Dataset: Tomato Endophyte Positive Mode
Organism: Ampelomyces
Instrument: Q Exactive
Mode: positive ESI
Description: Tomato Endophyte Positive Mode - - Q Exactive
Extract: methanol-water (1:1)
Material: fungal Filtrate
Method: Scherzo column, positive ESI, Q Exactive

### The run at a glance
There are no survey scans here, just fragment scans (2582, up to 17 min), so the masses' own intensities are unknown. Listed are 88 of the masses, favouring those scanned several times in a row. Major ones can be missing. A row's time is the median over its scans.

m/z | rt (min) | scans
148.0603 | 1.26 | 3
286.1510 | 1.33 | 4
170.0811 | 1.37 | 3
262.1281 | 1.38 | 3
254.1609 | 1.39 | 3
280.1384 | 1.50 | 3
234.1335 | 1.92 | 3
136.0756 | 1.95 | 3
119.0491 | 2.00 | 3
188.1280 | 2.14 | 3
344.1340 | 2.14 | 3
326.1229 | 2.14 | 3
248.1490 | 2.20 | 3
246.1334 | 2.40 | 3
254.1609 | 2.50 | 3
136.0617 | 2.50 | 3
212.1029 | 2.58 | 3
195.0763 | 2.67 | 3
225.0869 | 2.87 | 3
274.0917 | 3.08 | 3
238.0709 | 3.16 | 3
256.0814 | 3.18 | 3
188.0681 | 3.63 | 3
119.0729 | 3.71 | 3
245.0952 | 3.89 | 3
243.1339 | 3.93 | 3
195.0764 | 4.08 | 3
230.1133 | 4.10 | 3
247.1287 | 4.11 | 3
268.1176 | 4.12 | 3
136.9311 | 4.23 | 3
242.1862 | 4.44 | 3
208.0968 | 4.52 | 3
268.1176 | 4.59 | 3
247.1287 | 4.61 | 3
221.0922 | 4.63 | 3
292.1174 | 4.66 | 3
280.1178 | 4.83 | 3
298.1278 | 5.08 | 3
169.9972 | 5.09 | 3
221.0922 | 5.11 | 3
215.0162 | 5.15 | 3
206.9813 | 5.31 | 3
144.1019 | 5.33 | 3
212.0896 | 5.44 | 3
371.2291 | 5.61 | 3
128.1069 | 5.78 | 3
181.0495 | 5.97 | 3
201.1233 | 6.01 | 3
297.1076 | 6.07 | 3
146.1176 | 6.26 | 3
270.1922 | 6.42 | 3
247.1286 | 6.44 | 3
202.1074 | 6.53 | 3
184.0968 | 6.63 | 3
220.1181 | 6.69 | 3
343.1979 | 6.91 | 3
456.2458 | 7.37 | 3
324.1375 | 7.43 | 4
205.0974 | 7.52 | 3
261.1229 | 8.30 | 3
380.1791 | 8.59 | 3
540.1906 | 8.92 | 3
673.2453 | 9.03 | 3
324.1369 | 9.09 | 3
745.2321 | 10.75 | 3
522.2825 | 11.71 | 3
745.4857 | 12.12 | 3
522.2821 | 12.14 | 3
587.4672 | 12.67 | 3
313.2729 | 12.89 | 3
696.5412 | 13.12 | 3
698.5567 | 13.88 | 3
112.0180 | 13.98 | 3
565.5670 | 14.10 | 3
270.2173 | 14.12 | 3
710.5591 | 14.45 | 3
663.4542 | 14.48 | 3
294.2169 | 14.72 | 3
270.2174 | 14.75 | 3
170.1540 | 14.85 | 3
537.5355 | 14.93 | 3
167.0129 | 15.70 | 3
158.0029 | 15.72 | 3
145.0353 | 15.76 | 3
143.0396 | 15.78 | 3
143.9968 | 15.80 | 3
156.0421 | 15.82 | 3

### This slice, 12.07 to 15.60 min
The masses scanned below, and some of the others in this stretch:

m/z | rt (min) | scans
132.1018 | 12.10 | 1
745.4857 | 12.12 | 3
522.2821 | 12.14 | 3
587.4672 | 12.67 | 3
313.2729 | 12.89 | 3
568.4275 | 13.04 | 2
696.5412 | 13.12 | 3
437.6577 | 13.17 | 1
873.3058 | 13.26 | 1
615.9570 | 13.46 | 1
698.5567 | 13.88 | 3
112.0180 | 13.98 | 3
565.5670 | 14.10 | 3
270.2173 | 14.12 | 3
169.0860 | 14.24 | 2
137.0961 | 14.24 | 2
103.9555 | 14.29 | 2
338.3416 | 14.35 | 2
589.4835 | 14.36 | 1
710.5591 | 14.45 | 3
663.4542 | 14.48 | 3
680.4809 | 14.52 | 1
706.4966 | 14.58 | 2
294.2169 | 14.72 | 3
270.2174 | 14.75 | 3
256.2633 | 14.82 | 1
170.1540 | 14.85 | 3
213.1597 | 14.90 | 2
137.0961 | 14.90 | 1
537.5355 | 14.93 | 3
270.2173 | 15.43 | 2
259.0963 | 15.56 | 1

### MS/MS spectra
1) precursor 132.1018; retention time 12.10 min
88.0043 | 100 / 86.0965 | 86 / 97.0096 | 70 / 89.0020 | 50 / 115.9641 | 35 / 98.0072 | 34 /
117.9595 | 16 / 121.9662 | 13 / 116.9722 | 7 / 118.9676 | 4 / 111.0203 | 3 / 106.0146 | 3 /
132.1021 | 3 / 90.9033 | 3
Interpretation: Likely formula C6H13NO2 ([M+H]+, ion C6H14NO2+). Some main peaks are unassigned, so the spectrum may be mixed.

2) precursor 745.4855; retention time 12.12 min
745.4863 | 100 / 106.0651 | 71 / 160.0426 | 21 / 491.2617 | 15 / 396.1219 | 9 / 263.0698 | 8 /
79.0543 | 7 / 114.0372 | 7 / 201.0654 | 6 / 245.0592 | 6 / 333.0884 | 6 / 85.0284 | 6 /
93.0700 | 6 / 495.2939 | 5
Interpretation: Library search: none. Formula: undetermined. Small ions: 106.0651 C7H8N+, 93.0700 C7H9+, 85.0284 C4H5O2+, 79.0543 C6H7+.

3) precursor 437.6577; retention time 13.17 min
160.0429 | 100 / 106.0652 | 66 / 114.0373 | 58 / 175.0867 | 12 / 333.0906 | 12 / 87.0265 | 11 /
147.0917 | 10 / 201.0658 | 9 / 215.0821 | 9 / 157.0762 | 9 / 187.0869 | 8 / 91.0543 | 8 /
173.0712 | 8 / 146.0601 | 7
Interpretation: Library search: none. Formula: undetermined. Small ions: 157.0762 C10H9N2+, 147.0917 C9H11N2+, 106.0652 C7H8N+, 91.0543 C7H7+.

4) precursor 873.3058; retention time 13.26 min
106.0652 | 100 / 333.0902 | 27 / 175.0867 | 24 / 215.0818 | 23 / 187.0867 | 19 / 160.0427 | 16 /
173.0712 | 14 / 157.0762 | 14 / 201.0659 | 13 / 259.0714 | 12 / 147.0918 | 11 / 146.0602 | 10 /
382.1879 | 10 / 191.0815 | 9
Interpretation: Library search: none. Formula: undetermined. Small ions: 157.0762 C10H9N2+, 147.0918 C9H11N2+, 106.0652 C7H8N+.

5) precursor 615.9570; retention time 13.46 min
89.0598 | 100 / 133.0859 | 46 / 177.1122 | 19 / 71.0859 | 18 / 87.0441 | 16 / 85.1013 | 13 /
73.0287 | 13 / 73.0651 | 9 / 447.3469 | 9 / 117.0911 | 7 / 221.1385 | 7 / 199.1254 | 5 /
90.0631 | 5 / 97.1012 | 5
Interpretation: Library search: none. Formula: undetermined. Small ions: 133.0859 C6H13O3+, 117.0911 C6H13O2+, 97.1012 C7H13+, 89.0598 C4H9O2+, 87.0441 C4H7O2+, 85.1013 C6H13+, 73.0651 C4H9O+, 73.0287 C3H5O2+, 71.0859 C5H11+. Possible markers: 133.0859 (polyethylene glycol unit), 89.0598 (polyethylene glycol unit).

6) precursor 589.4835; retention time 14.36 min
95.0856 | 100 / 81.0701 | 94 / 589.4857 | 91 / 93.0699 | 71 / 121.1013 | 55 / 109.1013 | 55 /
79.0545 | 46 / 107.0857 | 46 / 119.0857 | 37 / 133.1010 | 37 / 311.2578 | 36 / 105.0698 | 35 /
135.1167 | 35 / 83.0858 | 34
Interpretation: Composition C37H65O5+; not identified further. Confidence 0.95. Class: Glycerolipids.
Peaks:
- 79.0545: C6H7+
- 81.0701: C6H9+
- 83.0858: C6H11+
- 93.0699: C7H9+
- 95.0856: C7H11+
- 105.0698: C8H9+
- 107.0857: C8H11+
- 109.1013: C8H13+
- 119.0857: C9H11+
- 121.1013: C9H13+
- 133.1010: C10H13+
- 135.1167: C10H15+
- 311.2578: C19H35O3+
- 589.4857: C37H65O5+ precursor

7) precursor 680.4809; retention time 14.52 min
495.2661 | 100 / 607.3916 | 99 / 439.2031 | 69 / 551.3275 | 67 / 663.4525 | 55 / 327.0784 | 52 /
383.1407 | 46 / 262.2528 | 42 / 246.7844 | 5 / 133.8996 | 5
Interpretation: Composition C42H67NO4P+; not identified further. Confidence 0.94. Class: Organic phosphoric acids and derivatives.
Peaks:
- 262.2528: C18H32N+
- 327.0784: C18H16O4P+
- 383.1407: C22H24O4P+
- 439.2031: C26H32O4P+
- 495.2661: C30H40O4P+
- 551.3275: C34H48O4P+
- 607.3916: C38H56O4P+ loss of C4H11N
- 663.4525: C42H64O4P+ loss of NH3

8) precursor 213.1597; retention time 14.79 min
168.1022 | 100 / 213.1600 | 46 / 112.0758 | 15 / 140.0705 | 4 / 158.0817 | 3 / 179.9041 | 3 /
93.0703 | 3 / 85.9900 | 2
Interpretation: Likely formula C11H20N2O2 ([M+H]+, ion C11H21N2O2+). Confidence 0.98.
Peaks:
- 112.0758: C6H10NO+
- 168.1022: C9H14NO2+ loss of C2H7N
- 213.1600: C11H21N2O2+ precursor

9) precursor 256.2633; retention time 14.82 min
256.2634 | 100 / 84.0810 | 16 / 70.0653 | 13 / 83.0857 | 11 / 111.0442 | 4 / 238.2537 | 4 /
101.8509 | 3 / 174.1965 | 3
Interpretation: Likely formula C16H33NO ([M+H]+, ion C16H34NO+). Confidence 0.77.
Peaks:
- 70.0653: C4H8N+
- 83.0857: C6H11+
- 84.0810: C5H10N+
- 238.2537: C16H32N+ loss of H2O
- 256.2634: C16H34NO+ precursor

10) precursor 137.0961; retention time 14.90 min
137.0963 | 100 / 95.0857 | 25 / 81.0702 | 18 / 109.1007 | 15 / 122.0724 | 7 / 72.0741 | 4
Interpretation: Likely formula C9H12O ([M+H]+, ion C9H13O+). Confidence 0.73.
Peaks:
- 81.0702: C6H9+ loss of C3H4O
- 95.0857: C7H11+ loss of C2H2O
- 109.1007: C8H13+ loss of CO
- 122.0724: C8H10O+•
- 137.0963: C9H13O+ precursor
Chance of each structure for C9H12O [M+H]+:
- 5-methylidene-4-oxatricyclo[4.3.0.03,8]nonane, C=C1OC2CC3CC2CC13, p=0.23
- 2-cyclohex-2-en-1-ylidenepropanal, CC(C=O)=C1C=CCCC1, p=0.09
- 2-oxatricyclo[5.2.1.04,10]dec-8-ene, C1=CC2OCC3CCC1C32, p=0.04
- none of these, p=0.64

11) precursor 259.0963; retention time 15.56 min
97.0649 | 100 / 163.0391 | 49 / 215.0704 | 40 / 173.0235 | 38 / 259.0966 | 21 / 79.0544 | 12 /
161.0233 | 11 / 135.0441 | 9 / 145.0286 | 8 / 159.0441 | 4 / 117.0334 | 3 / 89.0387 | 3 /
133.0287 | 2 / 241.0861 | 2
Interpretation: Composition C15H15O4+; not identified further. Confidence 0.99.
Peaks:
- 79.0544: C6H7+
- 97.0649: C6H9O+
- 135.0441: C8H7O2+
- 145.0286: C9H5O2+
- 161.0233: C9H5O3+ loss of C6H10O
- 163.0391: C9H7O3+ loss of C6H8O
- 215.0704: C13H11O3+ loss of C2H4O
- 259.0966: C15H15O4+ precursor

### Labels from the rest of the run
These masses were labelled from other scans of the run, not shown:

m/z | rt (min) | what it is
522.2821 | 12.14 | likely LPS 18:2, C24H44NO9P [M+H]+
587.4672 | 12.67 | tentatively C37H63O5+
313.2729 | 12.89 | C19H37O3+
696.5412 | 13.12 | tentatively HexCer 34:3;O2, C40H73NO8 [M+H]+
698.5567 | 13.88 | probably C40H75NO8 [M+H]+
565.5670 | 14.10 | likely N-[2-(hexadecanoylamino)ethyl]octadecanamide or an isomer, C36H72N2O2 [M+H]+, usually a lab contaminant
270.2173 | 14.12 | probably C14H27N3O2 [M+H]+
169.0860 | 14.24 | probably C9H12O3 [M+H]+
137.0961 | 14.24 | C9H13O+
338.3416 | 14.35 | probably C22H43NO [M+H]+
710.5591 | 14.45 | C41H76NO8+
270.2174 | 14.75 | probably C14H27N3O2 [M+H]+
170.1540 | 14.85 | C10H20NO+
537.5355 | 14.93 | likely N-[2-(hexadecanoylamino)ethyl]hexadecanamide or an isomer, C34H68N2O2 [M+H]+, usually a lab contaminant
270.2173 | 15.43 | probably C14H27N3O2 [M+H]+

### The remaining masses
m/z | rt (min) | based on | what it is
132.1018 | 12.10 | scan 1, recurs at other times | probably C6H13NO2 [M+H]+ (the spectrum may be mixed) (perhaps background, or a peak's tail)
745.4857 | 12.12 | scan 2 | no label
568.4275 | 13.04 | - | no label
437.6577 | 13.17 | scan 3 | no label
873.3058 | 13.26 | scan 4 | no label
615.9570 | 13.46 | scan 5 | no label
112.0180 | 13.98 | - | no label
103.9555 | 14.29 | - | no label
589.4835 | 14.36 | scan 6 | C37H65O5+
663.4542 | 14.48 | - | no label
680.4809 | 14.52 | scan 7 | C42H67NO4P+
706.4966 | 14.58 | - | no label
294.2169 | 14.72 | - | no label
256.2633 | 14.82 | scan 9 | probably C16H33NO [M+H]+
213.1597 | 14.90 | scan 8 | probably C11H20N2O2 [M+H]+
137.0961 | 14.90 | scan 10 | probably C9H12O [M+H]+
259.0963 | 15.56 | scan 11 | C15H15O4+